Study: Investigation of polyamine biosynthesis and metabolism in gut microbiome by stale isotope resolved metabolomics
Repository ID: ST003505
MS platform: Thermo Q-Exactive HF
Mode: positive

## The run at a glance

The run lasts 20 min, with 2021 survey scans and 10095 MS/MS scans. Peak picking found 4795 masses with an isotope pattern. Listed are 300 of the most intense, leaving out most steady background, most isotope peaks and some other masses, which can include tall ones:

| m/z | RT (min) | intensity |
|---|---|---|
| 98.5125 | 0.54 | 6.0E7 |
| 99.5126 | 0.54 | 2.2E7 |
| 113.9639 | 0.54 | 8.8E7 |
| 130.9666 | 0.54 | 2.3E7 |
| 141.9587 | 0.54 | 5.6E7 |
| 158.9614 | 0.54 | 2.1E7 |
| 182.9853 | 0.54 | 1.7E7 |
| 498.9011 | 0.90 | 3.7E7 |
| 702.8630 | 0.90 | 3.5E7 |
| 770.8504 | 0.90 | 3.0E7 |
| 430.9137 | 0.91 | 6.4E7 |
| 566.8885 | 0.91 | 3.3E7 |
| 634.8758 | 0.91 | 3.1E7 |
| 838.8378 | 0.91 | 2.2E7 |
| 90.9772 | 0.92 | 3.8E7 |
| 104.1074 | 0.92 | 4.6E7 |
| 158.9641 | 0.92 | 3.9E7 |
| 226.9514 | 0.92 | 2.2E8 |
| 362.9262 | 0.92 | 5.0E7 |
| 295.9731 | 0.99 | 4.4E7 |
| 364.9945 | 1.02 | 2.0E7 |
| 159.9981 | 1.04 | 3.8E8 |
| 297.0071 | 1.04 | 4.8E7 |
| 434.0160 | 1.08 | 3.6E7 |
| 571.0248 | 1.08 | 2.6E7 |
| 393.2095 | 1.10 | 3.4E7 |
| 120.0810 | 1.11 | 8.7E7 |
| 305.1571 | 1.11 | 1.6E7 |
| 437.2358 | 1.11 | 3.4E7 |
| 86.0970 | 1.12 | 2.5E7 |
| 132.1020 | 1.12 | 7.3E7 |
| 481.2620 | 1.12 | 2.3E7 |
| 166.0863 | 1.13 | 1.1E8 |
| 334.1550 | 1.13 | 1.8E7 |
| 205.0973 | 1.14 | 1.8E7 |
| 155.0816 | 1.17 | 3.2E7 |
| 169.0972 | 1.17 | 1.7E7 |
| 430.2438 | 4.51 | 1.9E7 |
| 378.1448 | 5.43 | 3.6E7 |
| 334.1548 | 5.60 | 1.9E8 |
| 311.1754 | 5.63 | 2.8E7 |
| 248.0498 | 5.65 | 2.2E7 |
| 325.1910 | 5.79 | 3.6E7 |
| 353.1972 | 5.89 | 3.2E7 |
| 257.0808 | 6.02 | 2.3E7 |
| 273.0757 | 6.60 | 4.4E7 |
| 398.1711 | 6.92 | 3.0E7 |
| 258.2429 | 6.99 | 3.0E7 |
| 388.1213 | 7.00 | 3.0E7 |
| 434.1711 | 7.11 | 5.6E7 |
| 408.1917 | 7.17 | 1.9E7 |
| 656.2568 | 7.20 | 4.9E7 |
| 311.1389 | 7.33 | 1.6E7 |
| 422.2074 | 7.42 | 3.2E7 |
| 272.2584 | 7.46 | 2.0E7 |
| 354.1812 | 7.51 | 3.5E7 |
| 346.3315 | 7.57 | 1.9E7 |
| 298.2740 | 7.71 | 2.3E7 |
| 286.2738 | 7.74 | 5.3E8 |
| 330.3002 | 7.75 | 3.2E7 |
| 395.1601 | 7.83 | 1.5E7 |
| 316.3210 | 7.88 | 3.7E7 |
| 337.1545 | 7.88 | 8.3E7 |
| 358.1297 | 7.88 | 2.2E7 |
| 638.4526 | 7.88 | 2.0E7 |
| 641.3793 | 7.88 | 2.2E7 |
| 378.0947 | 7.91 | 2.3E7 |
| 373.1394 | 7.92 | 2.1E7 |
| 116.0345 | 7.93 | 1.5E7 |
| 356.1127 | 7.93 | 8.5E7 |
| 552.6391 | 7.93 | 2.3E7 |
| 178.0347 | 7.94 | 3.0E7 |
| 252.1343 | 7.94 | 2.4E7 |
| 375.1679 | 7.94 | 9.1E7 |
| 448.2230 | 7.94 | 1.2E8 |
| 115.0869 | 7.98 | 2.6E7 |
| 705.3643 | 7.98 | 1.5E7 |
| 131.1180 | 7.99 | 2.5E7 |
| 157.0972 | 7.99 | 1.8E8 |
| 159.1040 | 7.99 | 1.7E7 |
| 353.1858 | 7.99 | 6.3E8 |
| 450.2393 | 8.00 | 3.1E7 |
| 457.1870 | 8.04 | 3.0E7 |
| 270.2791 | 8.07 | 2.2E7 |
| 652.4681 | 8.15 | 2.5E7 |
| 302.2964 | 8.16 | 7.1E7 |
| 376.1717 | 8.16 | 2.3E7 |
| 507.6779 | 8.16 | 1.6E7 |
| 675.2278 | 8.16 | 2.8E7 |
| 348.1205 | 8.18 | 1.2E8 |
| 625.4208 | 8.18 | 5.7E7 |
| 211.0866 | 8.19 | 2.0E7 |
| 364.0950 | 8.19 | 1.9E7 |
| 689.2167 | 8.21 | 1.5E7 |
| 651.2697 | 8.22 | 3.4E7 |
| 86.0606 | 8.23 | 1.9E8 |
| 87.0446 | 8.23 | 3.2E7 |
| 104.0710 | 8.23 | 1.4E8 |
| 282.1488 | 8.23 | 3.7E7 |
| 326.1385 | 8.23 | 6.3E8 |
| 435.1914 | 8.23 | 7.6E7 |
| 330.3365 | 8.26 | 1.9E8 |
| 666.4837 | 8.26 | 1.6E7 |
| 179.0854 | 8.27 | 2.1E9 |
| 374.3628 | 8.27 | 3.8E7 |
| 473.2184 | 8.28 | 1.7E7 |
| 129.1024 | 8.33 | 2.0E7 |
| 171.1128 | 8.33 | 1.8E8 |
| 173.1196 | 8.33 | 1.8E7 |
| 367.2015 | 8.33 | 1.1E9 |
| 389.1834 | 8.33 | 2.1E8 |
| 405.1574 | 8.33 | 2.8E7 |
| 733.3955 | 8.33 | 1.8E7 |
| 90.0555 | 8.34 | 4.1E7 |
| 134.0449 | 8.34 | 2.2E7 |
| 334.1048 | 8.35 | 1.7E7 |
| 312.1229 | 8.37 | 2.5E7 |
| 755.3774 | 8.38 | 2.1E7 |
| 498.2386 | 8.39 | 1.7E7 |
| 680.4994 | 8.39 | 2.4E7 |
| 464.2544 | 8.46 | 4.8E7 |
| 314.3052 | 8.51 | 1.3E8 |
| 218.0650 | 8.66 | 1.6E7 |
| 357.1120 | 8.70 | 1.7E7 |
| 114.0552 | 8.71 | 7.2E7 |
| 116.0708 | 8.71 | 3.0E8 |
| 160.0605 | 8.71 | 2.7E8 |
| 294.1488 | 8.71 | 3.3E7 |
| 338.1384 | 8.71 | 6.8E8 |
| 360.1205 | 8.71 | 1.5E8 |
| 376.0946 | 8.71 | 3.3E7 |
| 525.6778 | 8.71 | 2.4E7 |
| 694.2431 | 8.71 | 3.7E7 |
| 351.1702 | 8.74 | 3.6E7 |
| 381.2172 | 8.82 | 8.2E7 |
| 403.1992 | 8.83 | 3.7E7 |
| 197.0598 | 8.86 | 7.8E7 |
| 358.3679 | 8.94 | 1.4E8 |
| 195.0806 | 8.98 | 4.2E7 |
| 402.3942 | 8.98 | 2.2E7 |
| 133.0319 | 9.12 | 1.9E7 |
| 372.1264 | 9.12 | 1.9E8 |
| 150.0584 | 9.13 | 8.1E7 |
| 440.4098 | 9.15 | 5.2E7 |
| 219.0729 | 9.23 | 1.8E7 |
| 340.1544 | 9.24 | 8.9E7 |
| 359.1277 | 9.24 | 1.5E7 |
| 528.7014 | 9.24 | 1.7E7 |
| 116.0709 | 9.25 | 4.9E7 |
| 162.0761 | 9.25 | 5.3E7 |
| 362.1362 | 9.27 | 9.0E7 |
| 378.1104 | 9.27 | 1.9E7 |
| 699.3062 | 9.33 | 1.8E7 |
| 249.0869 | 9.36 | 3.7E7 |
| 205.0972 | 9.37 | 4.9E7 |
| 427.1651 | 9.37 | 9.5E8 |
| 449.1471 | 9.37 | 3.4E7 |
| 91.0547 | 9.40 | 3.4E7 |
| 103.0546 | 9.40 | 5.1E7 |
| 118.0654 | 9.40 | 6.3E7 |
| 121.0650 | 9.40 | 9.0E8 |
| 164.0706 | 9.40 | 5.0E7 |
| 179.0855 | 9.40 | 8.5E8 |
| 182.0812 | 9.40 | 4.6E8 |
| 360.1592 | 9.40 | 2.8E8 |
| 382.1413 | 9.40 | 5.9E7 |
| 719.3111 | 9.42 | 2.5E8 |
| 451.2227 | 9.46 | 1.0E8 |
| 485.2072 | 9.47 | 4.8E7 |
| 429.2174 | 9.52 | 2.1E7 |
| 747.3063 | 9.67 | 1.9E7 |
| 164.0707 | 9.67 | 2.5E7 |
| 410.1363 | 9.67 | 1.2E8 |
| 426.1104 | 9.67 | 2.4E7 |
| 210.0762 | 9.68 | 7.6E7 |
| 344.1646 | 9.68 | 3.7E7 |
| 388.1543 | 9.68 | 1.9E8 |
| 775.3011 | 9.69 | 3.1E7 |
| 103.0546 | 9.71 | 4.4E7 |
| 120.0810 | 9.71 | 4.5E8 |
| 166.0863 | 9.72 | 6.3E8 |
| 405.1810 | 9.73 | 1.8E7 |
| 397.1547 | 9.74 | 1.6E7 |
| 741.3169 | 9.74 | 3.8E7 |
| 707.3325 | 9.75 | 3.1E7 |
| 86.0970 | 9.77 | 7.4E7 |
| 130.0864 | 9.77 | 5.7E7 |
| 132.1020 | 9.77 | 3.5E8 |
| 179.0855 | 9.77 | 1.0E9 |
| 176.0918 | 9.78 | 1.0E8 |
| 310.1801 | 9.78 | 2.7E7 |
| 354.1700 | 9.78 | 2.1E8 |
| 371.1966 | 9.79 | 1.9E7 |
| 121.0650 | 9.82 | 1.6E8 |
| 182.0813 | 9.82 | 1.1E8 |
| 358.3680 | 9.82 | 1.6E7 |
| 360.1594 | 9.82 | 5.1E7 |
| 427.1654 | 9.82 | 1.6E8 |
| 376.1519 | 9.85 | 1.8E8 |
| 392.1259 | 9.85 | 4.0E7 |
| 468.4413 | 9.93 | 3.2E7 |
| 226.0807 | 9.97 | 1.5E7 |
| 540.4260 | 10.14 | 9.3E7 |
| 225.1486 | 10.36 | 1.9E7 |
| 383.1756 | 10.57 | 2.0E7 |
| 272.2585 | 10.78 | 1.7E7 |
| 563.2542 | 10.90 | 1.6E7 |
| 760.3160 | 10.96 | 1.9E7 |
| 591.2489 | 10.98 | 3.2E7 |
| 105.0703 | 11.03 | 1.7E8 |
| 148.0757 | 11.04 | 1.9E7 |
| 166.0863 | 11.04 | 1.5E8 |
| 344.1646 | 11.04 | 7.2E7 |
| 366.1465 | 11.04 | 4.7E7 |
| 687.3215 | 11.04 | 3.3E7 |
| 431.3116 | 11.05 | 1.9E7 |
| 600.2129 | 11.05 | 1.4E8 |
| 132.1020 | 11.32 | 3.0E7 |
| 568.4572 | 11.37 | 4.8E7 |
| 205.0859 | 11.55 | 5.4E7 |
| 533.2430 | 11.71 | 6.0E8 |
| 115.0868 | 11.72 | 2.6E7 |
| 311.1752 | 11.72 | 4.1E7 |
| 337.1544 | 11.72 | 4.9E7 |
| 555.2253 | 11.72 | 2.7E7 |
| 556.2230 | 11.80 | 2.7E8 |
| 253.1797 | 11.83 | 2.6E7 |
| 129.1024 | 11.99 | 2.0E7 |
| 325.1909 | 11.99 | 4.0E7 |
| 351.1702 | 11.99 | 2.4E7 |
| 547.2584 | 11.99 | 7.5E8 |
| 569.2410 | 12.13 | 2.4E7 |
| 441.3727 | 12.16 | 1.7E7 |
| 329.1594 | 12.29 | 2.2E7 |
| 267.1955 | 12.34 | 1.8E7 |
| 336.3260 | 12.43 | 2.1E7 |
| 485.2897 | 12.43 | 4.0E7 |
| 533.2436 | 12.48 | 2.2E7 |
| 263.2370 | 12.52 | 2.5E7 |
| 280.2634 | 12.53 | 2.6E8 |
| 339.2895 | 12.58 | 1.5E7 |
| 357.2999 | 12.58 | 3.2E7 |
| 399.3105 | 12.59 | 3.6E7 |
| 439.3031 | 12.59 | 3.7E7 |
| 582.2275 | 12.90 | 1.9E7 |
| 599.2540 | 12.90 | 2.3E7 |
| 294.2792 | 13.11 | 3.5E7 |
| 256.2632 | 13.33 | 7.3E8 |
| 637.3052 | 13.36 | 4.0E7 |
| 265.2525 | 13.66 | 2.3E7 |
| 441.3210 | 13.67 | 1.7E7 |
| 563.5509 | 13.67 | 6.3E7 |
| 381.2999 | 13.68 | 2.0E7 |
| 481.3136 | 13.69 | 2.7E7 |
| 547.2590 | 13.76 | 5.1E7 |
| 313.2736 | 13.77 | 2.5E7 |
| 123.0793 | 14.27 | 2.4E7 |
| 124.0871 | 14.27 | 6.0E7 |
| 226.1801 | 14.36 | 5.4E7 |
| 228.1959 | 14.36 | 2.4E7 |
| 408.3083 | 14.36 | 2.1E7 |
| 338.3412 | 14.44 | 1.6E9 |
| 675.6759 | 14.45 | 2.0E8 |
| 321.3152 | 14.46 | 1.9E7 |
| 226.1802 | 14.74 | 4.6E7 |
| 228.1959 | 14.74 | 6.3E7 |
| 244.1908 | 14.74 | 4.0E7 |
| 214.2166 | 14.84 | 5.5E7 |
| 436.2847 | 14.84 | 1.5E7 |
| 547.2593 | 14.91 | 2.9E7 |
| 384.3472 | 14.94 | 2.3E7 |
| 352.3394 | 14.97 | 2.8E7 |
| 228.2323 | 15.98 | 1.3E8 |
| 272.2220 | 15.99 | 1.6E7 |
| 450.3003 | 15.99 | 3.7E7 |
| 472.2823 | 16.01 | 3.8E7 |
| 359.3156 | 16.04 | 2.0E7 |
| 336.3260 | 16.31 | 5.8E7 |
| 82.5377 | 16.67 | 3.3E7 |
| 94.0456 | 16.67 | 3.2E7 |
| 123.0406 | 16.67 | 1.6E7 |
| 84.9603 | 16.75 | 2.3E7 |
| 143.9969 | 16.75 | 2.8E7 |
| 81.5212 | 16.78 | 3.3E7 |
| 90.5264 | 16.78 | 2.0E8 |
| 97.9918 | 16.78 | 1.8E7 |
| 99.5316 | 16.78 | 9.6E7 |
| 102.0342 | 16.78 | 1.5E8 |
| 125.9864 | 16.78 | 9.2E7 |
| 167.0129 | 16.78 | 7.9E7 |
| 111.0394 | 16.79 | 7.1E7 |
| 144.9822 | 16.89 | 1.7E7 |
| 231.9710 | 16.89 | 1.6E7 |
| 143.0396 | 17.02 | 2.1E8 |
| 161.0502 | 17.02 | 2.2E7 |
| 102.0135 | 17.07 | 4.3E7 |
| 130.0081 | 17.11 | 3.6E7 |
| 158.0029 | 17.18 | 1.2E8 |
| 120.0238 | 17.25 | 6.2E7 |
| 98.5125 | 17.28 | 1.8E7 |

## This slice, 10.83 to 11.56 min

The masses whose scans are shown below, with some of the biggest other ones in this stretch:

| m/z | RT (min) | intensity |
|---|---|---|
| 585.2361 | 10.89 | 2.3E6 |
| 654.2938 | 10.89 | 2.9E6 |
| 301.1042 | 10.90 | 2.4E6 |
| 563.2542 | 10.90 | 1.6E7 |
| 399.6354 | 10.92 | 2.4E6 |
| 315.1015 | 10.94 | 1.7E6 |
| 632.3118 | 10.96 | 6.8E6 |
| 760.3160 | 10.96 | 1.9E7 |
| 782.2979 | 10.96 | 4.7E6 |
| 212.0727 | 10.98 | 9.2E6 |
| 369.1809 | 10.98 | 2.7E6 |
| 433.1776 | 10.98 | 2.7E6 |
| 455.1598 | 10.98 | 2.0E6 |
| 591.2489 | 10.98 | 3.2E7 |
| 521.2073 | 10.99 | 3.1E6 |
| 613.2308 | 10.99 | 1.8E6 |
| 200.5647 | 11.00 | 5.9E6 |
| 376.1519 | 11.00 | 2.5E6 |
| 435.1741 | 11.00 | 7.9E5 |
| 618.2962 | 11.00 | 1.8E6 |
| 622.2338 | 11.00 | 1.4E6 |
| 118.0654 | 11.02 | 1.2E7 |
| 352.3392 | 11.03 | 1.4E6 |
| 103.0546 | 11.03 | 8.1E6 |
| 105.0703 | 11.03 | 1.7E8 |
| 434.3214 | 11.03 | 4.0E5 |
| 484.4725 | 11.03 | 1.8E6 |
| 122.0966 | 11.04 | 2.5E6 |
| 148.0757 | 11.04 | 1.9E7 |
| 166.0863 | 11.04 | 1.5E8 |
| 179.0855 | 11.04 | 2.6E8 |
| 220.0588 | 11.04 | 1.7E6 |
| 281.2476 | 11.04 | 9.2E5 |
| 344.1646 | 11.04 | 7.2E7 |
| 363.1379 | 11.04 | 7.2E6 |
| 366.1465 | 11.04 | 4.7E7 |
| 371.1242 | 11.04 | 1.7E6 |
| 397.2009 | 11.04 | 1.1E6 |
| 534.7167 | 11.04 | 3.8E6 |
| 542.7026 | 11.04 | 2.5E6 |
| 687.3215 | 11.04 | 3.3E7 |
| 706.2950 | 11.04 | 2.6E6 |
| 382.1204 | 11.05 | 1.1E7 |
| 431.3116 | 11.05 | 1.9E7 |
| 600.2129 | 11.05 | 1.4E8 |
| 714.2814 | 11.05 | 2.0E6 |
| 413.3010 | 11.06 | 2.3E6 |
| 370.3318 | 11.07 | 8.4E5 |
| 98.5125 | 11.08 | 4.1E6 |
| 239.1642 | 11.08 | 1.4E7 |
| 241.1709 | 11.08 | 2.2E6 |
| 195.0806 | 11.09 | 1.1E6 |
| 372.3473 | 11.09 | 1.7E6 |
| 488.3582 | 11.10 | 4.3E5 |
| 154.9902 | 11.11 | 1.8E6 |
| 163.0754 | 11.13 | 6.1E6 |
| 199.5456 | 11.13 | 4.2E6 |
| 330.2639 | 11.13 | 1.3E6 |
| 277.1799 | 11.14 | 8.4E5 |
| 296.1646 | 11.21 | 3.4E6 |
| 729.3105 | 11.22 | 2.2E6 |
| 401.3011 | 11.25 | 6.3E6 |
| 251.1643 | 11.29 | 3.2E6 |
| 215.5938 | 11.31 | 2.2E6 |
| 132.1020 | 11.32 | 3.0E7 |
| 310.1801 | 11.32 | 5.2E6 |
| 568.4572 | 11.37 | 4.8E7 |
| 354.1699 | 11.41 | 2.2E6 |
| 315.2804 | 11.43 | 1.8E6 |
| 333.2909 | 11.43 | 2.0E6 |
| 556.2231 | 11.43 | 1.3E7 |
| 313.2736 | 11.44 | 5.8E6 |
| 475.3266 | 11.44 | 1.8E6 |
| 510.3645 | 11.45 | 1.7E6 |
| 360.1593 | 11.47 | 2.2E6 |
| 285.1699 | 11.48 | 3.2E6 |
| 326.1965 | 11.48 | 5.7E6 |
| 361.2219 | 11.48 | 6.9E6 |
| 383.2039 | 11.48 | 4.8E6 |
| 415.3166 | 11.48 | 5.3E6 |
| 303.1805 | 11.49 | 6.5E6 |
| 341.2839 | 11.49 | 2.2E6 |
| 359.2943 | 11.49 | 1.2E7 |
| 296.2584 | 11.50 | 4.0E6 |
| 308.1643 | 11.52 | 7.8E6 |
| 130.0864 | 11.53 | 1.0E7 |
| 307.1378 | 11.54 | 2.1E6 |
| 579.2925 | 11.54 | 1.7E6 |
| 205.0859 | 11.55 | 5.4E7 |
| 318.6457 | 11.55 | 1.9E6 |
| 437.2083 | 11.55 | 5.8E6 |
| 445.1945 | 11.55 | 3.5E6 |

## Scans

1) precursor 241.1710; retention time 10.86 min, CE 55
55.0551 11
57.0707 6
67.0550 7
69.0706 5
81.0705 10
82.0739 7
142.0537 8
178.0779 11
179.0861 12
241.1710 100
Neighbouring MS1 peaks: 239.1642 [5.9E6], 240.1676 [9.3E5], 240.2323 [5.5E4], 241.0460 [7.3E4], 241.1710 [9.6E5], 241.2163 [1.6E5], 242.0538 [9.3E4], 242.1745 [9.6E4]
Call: Best ion formula, uncertain: C14H23O3+. What was isolated is the M+2 isotope of that ion.

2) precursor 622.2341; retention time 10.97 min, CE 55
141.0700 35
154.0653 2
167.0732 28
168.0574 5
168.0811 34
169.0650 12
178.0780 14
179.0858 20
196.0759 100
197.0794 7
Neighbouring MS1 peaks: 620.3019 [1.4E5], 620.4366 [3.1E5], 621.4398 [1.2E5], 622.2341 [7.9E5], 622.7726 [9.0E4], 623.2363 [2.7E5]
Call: Formula only (level 4): C31H33ClFN7O4, [M+H]+.
Fragment ions: 141.0700 C11H9+; 168.0811 C12H10N+; 178.0780 C9H9FN3+; 179.0858 C14H11+

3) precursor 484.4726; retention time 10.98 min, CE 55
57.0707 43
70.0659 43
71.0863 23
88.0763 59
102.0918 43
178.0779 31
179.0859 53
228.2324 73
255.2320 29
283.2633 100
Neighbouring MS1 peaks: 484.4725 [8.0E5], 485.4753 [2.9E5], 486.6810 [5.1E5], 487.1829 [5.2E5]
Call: Best ion formula, uncertain: C30H62NO3+. Estimated probability 0.75.
Fragment ions: 57.0707 C4H9+; 70.0659 C4H8N+; 71.0863 C5H11+; 88.0763 C4H10NO+; 102.0918 C5H12NO+; 228.2324 C14H30NO+

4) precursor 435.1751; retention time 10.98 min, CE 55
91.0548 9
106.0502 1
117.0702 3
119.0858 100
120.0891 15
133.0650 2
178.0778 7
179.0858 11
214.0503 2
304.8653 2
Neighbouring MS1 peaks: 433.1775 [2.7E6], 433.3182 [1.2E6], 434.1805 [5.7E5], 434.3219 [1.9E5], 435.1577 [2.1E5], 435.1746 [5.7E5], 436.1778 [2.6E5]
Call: Small ions: 119.0858 C9H11+, 91.0548 C7H7+. No formula scored well. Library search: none.

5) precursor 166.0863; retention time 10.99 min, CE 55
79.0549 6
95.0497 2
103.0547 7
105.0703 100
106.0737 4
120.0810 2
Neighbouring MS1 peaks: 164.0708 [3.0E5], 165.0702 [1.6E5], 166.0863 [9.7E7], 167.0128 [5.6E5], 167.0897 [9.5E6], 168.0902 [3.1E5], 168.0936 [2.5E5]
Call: Composition C9H12NO2+; not identified further. Estimated probability 1.00.
Fragment ions: 79.0549 C6H7+; 103.0547 C8H7+; 105.0703 C8H9+

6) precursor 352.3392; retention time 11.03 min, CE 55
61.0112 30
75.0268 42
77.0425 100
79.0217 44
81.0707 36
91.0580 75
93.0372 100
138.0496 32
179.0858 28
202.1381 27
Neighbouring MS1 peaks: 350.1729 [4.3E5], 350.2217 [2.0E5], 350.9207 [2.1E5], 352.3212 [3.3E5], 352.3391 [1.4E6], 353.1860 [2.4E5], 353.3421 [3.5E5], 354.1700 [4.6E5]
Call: Small ions: 81.0707 C6H9+. No formula scored well. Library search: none.

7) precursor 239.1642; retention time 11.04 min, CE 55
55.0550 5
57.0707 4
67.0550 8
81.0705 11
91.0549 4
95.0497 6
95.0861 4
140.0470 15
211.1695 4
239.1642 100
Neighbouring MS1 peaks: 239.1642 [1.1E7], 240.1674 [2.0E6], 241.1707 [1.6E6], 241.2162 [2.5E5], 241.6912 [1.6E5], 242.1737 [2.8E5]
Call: Ion C14H23O3+, likely [M+H]+ of C14H22O3; structure open. Estimated probability 0.99. Class: Pyrans.
Ranked candidates for C14H22O3 [M+H]+: CCCCCCCCc1cc(OC)cc(=O)o1 (in silico) (0.15); other (0.85)
Fragment ions: 55.0550 C4H7+; 57.0707 C4H9+; 67.0550 C5H7+; 81.0705 C6H9+; 91.0549 C7H7+; 95.0497 C6H7O+; 95.0861 C7H11+; 140.0470 C7H8O3+•; 211.1695 C13H23O2+; 239.1642 C14H23O3+ precursor

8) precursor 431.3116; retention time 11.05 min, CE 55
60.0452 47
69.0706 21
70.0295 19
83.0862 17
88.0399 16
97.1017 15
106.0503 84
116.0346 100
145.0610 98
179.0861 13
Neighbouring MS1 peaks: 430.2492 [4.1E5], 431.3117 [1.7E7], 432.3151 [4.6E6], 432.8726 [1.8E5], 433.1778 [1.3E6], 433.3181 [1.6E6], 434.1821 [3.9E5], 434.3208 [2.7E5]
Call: Ion C22H43N2O6+, likely [M+H]+ of C22H42N2O6; structure open. Estimated probability 0.99. Class: Carboxylic acids and derivatives.
Ranked candidates for C22H42N2O6 [M+H]+: N-3-hydroxy-13-methyl-hexadecanoyl glycyl-serine, CC(C)CCCCCCCCCCCC(O)CC(=O)NCC(=O)NC(CO)C(=O)O (0.10); other (0.90)
Fragment ions: 60.0452 C2H6NO+; 69.0706 C5H9+; 70.0295 C3H4NO+; 83.0862 C6H11+; 88.0399 C3H6NO2+; 97.1017 C7H13+; 106.0503 C3H8NO3+; 116.0346 C4H6NO3+; 145.0610 C5H9N2O3+; 179.0861 C14H11+

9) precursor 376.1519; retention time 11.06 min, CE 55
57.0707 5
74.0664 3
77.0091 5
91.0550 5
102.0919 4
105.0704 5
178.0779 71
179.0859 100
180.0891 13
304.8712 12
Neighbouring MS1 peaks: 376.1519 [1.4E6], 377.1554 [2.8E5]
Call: Composition C21H23NNaO4+; not identified further. This ion alone may not settle the call. Estimated probability 0.96.
Fragment ions: 57.0707 C4H9+; 91.0550 C7H7+; 105.0704 C8H9+; 178.0779 C14H10+•; 179.0859 C14H11+

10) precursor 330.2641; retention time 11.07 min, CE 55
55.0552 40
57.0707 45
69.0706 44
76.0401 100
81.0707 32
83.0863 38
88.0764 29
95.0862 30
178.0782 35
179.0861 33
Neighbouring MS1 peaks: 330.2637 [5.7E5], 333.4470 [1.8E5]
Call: [M+H]+ of C18H35NO4; a weak lead is 3-hydroxyhexadecanoyl glycine, CCCCCCCCCCCCCC(O)CC(=O)NCC(=O)O or something close to it. Estimated probability 0.57. Class: Carboxylic acids and derivatives.
Ranked candidates for C18H35NO4 [M+H]+: 3-hydroxyhexadecanoyl glycine, CCCCCCCCCCCCCC(O)CC(=O)NCC(=O)O (0.13); other (0.87)
Fragment ions: 55.0552 C4H7+; 57.0707 C4H9+; 69.0706 C5H9+; 76.0401 C2H6NO2+; 81.0707 C6H9+; 83.0863 C6H11+; 88.0764 C4H10NO+; 95.0862 C7H11+

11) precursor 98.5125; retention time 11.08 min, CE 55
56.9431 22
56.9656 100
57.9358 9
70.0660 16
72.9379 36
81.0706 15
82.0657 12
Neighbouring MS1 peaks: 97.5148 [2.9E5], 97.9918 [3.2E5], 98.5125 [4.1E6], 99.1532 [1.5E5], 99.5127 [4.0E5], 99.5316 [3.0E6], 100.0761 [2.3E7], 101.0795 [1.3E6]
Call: No formula scored well. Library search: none.

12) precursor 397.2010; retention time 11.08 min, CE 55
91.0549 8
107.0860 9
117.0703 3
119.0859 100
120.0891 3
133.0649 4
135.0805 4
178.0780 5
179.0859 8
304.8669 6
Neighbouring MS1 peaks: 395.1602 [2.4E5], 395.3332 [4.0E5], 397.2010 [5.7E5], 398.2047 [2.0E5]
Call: Composition C24H29O5+; not identified further. Estimated probability 0.96.
Ranked candidates for C24H30O6 [M+H-H2O]+: Dimethyldibenzylidene sorbitol, Cc1ccc(C2OC3COC(c4ccc(C)c(C)c4)OC3C(C(O)CO)O2)cc1C (0.21); Cc1ccc(C)c(C2OC3COC(c4cc(C)ccc4C)OC3C(C(O)CO)O2)c1 (0.07); other (0.72)
Fragment ions: 91.0549 C7H7+; 107.0860 C8H11+; 119.0859 C9H11+; 133.0649 C9H9O+; 179.0859 C14H11+

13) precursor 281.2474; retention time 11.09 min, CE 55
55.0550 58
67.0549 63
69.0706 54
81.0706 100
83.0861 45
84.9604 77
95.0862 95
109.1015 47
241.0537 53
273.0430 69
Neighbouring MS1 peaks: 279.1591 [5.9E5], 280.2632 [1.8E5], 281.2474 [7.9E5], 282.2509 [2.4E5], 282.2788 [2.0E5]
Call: Ion C18H33O2+, likely [M+H]+ of C18H32O2; structure open. Estimated probability 0.84.
Fragment ions: 55.0550 C4H7+; 67.0549 C5H7+; 69.0706 C5H9+; 81.0706 C6H9+; 83.0861 C6H11+; 95.0862 C7H11+; 109.1015 C8H13+

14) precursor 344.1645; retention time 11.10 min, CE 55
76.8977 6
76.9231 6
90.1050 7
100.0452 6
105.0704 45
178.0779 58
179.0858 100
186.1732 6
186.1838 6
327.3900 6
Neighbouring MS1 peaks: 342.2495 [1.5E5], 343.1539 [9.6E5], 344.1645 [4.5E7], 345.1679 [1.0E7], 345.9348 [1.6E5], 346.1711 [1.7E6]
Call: Composition C23H22NO2+; not identified further. Estimated probability 0.99. Class: Fluorenes.
Fragment ions: 105.0704 C8H9+; 178.0779 C14H10+•; 179.0858 C14H11+

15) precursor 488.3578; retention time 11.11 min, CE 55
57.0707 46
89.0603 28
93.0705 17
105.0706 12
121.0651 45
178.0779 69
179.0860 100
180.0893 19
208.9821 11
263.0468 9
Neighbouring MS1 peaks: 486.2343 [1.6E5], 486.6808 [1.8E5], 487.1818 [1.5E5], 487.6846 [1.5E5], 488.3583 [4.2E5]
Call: Small ions: 121.0651 C8H9O+, 105.0706 C8H9+, 93.0705 C7H9+, 89.0603 C4H9O2+. No formula scored well. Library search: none.

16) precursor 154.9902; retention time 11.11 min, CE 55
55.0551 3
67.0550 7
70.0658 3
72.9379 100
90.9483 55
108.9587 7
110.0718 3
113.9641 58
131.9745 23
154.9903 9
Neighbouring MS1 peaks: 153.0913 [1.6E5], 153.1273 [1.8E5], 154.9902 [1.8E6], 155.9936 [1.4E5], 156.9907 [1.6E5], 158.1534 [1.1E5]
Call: Reads as inorganic or metal-containing ion. Estimated probability 0.80.

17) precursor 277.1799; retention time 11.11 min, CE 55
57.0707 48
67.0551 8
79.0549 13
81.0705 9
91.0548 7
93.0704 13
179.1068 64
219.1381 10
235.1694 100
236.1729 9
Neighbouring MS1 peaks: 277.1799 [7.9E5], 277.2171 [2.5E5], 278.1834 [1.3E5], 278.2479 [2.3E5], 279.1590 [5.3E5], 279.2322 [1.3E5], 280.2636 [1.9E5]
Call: Composition C17H25O3+; not identified further. Estimated probability 1.00.
Fragment ions: 57.0707 C4H9+; 67.0551 C5H7+; 79.0549 C6H7+; 81.0705 C6H9+; 91.0548 C7H7+; 93.0704 C7H9+; 179.1068 C11H15O2+; 219.1381 C14H19O2+; 235.1694 C15H23O2+

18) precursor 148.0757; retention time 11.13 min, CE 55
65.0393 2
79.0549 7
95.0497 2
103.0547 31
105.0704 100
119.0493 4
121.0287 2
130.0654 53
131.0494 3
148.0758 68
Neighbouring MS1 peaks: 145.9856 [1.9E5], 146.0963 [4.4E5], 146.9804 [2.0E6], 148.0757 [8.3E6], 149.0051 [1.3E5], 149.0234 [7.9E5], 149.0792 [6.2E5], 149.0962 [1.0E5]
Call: Tentatively OC1=NCCc2ccccc21 (C9H9NO, [M+H]+). Estimated probability 0.68.
Ranked candidates for C9H9NO [M+H]+: OC1=NCCc2ccccc21 (0.68); other (0.32)
Fragment ions: 79.0549 C6H7+; 103.0547 C8H7+; 105.0704 C8H9+; 119.0493 C8H7O+; 130.0654 C9H8N+; 148.0758 C9H10NO+ precursor

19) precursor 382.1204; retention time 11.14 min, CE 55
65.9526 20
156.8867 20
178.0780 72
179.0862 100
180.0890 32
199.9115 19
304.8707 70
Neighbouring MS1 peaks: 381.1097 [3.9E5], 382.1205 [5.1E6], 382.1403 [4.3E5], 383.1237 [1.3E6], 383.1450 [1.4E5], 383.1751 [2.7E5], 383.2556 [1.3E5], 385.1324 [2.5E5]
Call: Elutes with scan 14, and together they fit one molecule, C23H21NO2, as [M+H]+ there and [M+K]+ here. The ion is then C23H21KNO2+.
Fragment ions: 178.0780 C14H10+•; 179.0862 C14H11+

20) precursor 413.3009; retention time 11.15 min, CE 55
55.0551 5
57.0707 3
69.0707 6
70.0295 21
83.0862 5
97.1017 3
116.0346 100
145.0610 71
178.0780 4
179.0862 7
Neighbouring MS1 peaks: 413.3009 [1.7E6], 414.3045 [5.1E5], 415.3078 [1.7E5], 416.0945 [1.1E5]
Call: Appears at about the same time as scan 8, and the two masses fit one molecule, C22H42N2O6, as [M+H]+ there and [M+H-H2O]+ here. That would make the ion C22H41N2O5+.
Fragment ions: 55.0551 C4H7+; 69.0707 C5H9+; 70.0295 C3H4NO+; 83.0862 C6H11+; 116.0346 C4H6NO3+; 145.0610 C5H9N2O3+; 179.0862 C14H11+

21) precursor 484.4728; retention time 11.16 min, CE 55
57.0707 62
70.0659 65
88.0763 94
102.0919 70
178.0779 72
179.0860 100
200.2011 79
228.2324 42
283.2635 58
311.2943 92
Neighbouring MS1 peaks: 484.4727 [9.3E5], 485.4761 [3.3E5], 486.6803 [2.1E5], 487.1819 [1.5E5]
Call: Composition C30H62NO3+; not identified further. Estimated probability 0.97.
Fragment ions: 57.0707 C4H9+; 200.2011 C12H26NO+; 228.2324 C14H30NO+; 283.2635 C18H35O2+

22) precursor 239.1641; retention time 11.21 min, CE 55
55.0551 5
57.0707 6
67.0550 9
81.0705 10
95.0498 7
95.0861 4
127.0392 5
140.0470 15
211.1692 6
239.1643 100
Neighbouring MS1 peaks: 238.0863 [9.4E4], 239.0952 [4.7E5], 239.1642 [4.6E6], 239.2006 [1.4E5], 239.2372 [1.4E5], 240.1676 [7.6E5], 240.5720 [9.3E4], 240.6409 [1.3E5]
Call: Ion C14H23O3+, likely [M+H]+ of C14H22O3; structure open. Estimated probability 0.99.
Ranked candidates for C14H22O3 [M+H]+: CCCCCCCCc1cc(OC)cc(=O)o1 (in silico) (0.15); other (0.85)
Fragment ions: 55.0551 C4H7+; 57.0707 C4H9+; 67.0550 C5H7+; 81.0705 C6H9+; 95.0498 C6H7O+; 95.0861 C7H11+; 127.0392 C6H7O3+; 140.0470 C7H8O3+•; 239.1643 C14H23O3+ precursor

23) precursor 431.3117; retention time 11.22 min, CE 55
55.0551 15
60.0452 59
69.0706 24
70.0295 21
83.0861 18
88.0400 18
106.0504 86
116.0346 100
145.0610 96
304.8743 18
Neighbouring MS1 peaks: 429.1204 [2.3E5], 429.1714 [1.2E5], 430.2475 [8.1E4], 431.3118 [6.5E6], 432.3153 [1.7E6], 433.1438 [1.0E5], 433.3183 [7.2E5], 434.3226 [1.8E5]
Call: Ion C22H43N2O6+, likely [M+H]+ of C22H42N2O6; structure open. Estimated probability 0.98. Class: Carboxylic acids and derivatives.
Ranked candidates for C22H42N2O6 [M+H]+: N-3-hydroxy-13-methyl-hexadecanoyl glycyl-serine, CC(C)CCCCCCCCCCCC(O)CC(=O)NCC(=O)NC(CO)C(=O)O (0.10); other (0.90)
Fragment ions: 55.0551 C4H7+; 60.0452 C2H6NO+; 69.0706 C5H9+; 70.0295 C3H4NO+; 83.0861 C6H11+; 88.0400 C3H6NO2+; 106.0504 C3H8NO3+; 116.0346 C4H6NO3+; 145.0610 C5H9N2O3+

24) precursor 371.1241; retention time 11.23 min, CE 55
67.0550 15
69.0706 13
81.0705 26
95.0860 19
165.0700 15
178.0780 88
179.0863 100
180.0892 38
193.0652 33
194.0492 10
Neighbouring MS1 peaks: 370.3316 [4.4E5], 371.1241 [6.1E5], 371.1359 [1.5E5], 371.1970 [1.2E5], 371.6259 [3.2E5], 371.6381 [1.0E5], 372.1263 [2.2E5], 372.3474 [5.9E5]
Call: Small ions: 95.0860 C7H11+, 81.0705 C6H9+, 69.0706 C5H9+, 67.0550 C5H7+. No formula scored well. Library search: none. The spectrum may be mixed.

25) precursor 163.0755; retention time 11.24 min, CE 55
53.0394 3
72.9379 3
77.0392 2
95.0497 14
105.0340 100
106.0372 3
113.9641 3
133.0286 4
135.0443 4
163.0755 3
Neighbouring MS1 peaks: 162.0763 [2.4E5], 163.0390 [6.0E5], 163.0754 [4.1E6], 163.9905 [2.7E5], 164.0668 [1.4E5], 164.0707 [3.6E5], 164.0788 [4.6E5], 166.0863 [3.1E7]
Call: Composition C10H11O2+; not identified further. Estimated probability 1.00.
Fragment ions: 95.0497 C6H7O+; 105.0340 C7H5O+; 163.0755 C10H11O2+ precursor

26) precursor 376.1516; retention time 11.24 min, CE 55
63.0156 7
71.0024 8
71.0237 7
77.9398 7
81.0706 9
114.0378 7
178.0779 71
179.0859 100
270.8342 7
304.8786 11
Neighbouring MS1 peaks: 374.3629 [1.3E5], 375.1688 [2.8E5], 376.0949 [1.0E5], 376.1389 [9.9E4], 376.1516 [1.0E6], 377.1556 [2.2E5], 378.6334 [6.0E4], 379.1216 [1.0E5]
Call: Composition C21H23NNaO4+; not identified further. This ion alone may not settle the call. Estimated probability 0.91.
Fragment ions: 81.0706 C6H9+; 178.0779 C14H10+•; 179.0859 C14H11+

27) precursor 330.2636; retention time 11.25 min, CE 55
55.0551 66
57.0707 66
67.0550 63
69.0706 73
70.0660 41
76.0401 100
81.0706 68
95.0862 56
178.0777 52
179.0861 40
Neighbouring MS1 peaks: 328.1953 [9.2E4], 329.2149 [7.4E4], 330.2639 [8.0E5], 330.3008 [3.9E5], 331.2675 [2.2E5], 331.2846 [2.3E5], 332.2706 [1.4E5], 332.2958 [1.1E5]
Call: Ion C18H36NO4+, likely [M+H]+ of C18H35NO4; structure open. Estimated probability 0.77. Class: Carboxylic acids and derivatives.
Ranked candidates for C18H35NO4 [M+H]+: 3-hydroxyhexadecanoyl glycine, CCCCCCCCCCCCCC(O)CC(=O)NCC(=O)O (0.12); O=C(O)CNC(=O)CCCCCCCCCCCCCCCO (in silico) (0.07); other (0.81)
Fragment ions: 55.0551 C4H7+; 57.0707 C4H9+; 67.0550 C5H7+; 69.0706 C5H9+; 70.0660 C4H8N+; 76.0401 C2H6NO2+; 81.0706 C6H9+; 95.0862 C7H11+

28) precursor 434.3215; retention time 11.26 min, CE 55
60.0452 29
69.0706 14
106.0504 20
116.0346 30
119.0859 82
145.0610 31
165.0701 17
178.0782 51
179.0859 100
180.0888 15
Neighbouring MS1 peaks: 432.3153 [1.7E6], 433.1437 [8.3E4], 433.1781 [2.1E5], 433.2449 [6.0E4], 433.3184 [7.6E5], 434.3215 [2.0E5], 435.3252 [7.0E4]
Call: Small ions: 145.0610 C5H9N2O3+, 119.0859 C9H11+, 116.0346 C4H6NO3+, 106.0504 C3H8NO3+, 69.0706 C5H9+. No formula scored well. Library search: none.

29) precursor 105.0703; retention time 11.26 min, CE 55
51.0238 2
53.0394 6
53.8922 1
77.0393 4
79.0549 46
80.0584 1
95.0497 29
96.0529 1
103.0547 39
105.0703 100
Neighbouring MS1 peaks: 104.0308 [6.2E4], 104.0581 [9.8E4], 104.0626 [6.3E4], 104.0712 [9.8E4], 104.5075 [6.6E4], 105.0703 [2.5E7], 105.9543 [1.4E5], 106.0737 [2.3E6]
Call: This mass peaks at the same time as that of scan 5, which has this ion among its fragments, so it may be a piece broken off in the ion source. Without that clue: Composition C8H9+; not identified further. Possibly formed in the source.

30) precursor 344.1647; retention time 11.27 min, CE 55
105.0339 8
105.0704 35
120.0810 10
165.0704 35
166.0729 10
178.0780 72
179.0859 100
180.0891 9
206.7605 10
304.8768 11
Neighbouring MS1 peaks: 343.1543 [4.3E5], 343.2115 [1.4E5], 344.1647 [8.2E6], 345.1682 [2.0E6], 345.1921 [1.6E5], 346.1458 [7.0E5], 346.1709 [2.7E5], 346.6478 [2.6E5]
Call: Comes out with scan 19, and together they fit one molecule, C23H21NO2, as [M+K]+ there and [M+H]+ here. That would make the ion C23H22NO2+.
Fragment ions: 105.0339 C7H5O+; 105.0704 C8H9+; 120.0810 C8H10N+; 165.0704 C13H9+; 178.0780 C14H10+•; 179.0859 C14H11+

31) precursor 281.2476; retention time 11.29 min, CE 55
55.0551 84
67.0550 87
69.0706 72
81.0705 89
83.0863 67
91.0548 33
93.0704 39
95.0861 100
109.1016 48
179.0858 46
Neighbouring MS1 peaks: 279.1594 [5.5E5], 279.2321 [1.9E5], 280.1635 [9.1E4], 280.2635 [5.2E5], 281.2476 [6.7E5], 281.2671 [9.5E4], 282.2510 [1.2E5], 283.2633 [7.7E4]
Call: Composition C18H33O2+; not identified further. Estimated probability 1.00. Class: Fatty Acyls.
Fragment ions: 55.0551 C4H7+; 67.0550 C5H7+; 69.0706 C5H9+; 81.0705 C6H9+; 83.0863 C6H11+; 91.0548 C7H7+; 93.0704 C7H9+; 95.0861 C7H11+; 109.1016 C8H13+

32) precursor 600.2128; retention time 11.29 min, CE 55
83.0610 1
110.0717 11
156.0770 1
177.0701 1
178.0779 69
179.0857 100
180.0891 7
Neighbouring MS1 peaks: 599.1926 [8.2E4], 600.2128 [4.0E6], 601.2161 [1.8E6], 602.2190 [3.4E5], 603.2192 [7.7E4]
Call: Best ion formula, uncertain: C36H30N3O6+. Estimated probability 0.79. Class: Fluorenes.
Fragment ions: 110.0717 C5H8N3+; 178.0779 C14H10+•; 179.0857 C14H11+

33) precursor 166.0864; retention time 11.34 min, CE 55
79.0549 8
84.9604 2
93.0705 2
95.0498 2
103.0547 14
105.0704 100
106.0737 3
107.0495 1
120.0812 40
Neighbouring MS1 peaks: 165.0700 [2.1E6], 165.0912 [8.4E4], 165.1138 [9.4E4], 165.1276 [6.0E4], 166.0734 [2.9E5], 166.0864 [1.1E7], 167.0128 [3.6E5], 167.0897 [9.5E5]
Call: Ion C9H12NO2+, likely [M+H]+ of C9H11NO2; structure open. Estimated probability 0.98.
Ranked candidates for C9H11NO2 [M+H]+: N-hydroxy-N-(2-phenylethyl)formamide, O=CN(O)CCc1ccccc1 (0.19); other (0.81)
Fragment ions: 79.0549 C6H7+; 103.0547 C8H7+; 105.0704 C8H9+; 120.0812 C8H10N+

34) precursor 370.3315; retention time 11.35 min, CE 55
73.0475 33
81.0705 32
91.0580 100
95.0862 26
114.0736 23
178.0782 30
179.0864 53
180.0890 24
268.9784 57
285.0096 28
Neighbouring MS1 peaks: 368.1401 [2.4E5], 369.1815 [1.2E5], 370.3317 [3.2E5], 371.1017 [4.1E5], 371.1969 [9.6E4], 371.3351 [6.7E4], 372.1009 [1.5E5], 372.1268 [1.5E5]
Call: Best ion formula, uncertain: C22H44NO3+. This scan alone may not settle the call. Some main peaks are unassigned, so the spectrum may be mixed. The spectrum may be mixed.

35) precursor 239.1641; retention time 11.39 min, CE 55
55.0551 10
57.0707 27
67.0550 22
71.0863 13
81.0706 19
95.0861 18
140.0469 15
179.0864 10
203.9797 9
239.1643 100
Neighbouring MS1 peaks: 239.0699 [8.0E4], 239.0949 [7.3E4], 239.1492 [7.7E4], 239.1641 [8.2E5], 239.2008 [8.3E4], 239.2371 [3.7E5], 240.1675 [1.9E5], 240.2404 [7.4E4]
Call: Ion C14H23O3+, likely [M+H]+ of C14H22O3; structure open. Estimated probability 0.99.
Ranked candidates for C14H22O3 [M+H]+: CCCCCCCCc1cc(OC)cc(=O)o1 (in silico) (0.07); CCCCCCCCc1cc(O)c(C)c(=O)o1 (in silico) (0.06); other (0.87)
Fragment ions: 55.0551 C4H7+; 57.0707 C4H9+; 67.0550 C5H7+; 71.0863 C5H11+; 81.0706 C6H9+; 95.0861 C7H11+; 140.0469 C7H8O3+•; 239.1643 C14H23O3+ precursor

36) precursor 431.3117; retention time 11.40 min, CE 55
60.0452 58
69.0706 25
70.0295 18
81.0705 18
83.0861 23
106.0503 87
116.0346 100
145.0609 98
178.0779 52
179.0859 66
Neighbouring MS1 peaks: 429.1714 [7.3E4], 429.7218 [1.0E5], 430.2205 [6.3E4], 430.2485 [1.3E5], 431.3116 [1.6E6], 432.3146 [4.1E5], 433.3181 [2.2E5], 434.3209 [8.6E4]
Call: Ion C22H43N2O6+, likely [M+H]+ of C22H42N2O6; structure open. Estimated probability 0.98.
Ranked candidates for C22H42N2O6 [M+H]+: N-3-hydroxy-13-methyl-hexadecanoyl glycyl-serine, CC(C)CCCCCCCCCCCC(O)CC(=O)NCC(=O)NC(CO)C(=O)O (0.10); other (0.90)
Fragment ions: 60.0452 C2H6NO+; 69.0706 C5H9+; 70.0295 C3H4NO+; 81.0705 C6H9+; 83.0861 C6H11+; 106.0503 C3H8NO3+; 116.0346 C4H6NO3+; 145.0609 C5H9N2O3+; 178.0779 C14H10+•; 179.0859 C14H11+

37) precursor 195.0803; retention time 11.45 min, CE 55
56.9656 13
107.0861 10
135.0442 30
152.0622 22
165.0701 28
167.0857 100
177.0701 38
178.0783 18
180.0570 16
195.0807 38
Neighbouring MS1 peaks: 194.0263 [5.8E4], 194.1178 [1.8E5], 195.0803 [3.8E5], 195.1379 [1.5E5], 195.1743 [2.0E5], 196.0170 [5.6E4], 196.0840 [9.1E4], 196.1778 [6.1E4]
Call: Ion C14H11O+, likely [M+H]+ of C14H10O; structure open. Estimated probability 0.74.
Ranked candidates for C14H10O [M+H]+: 9-phenanthrol, Oc1cc2ccccc2c2ccccc12 (0.06); 9,10-epoxy-9,10-dihydrophenanthrene, c1ccc2c(c1)-c1ccccc1C1OC21 (0.04); 1-Hydroxyphenanthrene, Oc1cccc2c1ccc1ccccc12 (0.03); other (0.87)
Fragment ions: 152.0622 C12H8+•; 165.0701 C13H9+; 167.0857 C13H11+; 177.0701 C14H9+; 178.0783 C14H10+•; 180.0570 C13H8O+•; 195.0807 C14H11O+ precursor

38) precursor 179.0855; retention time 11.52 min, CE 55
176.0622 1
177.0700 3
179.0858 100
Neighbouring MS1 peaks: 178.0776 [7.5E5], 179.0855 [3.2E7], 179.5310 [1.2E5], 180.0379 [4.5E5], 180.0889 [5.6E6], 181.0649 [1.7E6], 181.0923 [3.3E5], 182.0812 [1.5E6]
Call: Composition C14H11+; not identified further. Possibly formed in the source.

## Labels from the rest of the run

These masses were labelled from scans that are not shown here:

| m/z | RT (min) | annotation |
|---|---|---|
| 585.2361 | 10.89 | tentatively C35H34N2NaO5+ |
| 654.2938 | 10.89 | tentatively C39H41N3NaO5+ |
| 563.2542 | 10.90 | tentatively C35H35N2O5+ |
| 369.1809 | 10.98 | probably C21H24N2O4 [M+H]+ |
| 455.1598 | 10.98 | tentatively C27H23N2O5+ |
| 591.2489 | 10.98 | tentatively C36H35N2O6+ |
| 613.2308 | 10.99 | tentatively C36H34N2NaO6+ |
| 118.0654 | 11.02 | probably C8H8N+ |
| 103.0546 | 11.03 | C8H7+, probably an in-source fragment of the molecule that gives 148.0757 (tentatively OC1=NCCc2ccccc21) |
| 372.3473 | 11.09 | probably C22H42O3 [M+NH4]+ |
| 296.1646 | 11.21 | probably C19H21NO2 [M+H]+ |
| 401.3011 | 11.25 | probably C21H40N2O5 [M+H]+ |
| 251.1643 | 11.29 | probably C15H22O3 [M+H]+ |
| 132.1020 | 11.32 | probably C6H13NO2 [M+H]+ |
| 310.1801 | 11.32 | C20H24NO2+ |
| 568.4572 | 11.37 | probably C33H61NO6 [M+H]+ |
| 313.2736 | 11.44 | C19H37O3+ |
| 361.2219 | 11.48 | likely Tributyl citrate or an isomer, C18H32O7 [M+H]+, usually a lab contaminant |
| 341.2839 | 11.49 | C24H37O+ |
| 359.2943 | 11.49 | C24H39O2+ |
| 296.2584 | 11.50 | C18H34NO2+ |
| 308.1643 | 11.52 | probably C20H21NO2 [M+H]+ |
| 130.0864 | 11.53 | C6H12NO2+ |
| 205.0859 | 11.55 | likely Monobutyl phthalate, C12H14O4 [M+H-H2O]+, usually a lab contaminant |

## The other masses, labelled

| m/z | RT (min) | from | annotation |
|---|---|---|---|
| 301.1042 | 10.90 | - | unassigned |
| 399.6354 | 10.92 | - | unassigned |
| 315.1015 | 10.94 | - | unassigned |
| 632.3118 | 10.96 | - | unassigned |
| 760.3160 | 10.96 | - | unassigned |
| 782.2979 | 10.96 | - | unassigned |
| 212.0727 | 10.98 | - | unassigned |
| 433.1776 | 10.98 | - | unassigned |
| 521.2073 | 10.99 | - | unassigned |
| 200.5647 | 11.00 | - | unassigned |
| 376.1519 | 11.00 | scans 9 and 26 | probably C21H23NNaO4+ |
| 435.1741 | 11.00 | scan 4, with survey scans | probably an isotope peak of 433.1776 |
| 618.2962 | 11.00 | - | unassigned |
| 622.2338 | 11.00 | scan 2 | probably C31H33ClFN7O4 [M+H]+ |
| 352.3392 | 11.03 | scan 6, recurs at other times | unassigned (perhaps background, or a peak's tail) |
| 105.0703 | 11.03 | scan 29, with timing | C8H9+, probably an in-source fragment of the molecule that gives 166.0863 (C9H11NO2) |
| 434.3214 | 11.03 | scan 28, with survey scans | probably an isotope peak of 431.3116 |
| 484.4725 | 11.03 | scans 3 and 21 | tentatively C30H62NO3+ |
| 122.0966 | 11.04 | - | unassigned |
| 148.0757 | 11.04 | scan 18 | tentatively OC1=NCCc2ccccc21, C9H9NO [M+H]+ |
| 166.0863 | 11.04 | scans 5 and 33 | probably C9H11NO2 [M+H]+ |
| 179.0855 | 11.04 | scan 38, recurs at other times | probably C14H11+ (perhaps background, or a peak's tail) |
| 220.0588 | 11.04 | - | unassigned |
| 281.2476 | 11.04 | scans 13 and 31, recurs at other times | probably C18H32O2 [M+H]+ (perhaps background, or a peak's tail) |
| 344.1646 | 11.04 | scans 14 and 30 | probably C23H21NO2 [M+H]+ |
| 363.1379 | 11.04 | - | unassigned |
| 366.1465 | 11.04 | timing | probably [M+Na]+ of the molecule that gives 344.1646 (C23H21NO2) |
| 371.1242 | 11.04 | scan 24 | unassigned |
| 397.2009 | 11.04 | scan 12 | C24H29O5+ |
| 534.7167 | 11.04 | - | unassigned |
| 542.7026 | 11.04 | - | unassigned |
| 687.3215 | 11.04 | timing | probably [2M+H]+ of the molecule that gives 344.1646 (C23H21NO2) |
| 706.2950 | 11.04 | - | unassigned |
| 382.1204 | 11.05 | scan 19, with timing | probably [M+K]+ of the molecule that gives 344.1646 (C23H21NO2) |
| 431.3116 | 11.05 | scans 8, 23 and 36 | probably C22H42N2O6 [M+H]+ |
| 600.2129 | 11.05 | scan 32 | tentatively C36H30N3O6+ |
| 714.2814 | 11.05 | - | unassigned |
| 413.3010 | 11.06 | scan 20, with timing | probably [M+H-H2O]+ of the molecule that gives 431.3116 (C22H42N2O6) |
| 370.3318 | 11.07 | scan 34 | tentatively C22H44NO3+ (the spectrum may be mixed) |
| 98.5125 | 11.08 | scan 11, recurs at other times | unassigned (perhaps background, or a peak's tail) |
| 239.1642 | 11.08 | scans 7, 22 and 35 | probably C14H22O3 [M+H]+ |
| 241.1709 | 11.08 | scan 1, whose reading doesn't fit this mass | unassigned |
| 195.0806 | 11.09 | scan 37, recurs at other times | probably C14H10O [M+H]+ (perhaps background, or a peak's tail) |
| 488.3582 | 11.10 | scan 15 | unassigned |
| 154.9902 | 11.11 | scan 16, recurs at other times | probably an inorganic or metal-containing ion (perhaps background, or a peak's tail) |
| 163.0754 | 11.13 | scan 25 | C10H11O2+ |
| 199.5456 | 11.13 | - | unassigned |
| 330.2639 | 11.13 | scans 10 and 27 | tentatively 3-hydroxyhexadecanoyl glycine or an isomer, C18H35NO4 [M+H]+ |
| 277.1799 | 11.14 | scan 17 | C17H25O3+ |
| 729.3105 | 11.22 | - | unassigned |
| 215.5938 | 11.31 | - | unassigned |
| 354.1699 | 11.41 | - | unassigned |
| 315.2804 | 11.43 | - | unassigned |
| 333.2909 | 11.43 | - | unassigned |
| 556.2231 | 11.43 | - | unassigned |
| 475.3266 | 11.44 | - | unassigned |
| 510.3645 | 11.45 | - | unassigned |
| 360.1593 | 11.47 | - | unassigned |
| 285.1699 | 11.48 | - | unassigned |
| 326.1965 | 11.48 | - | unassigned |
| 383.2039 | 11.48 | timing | probably [M+Na]+ of the molecule that gives 361.2219 (likely Tributyl citrate or an isomer), usually a lab contaminant |
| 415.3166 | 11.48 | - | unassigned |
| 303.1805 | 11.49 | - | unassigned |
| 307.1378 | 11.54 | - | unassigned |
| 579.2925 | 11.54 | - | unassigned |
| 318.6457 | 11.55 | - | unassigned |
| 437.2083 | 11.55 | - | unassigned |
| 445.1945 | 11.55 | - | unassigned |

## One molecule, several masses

- At 11.04 min, 2 masses probably come from one molecule, tentatively OC1=NCCc2ccccc21 (C9H9NO): 148.0757 [M+H]+ and 103.0546 fragment.
- At 11.04 min, 2 masses probably come from one molecule, C9H11NO2: 166.0863 [M+H]+ and 105.0703 fragment.
- At 11.04 min, 4 masses probably come from one molecule, C23H21NO2: 344.1646 [M+H]+, 366.1465 [M+Na]+, 382.1204 [M+K]+ and 687.3215 [2M+H]+.
- At 11.05 min, 2 masses probably come from one molecule, C22H42N2O6: 431.3116 [M+H]+ and 413.3010 [M+H-H2O]+.
- At 11.48 min, 2 masses probably come from one molecule, likely Tributyl citrate or an isomer (C18H32O7), usually a lab contaminant: 361.2219 [M+H]+ and 383.2039 [M+Na]+.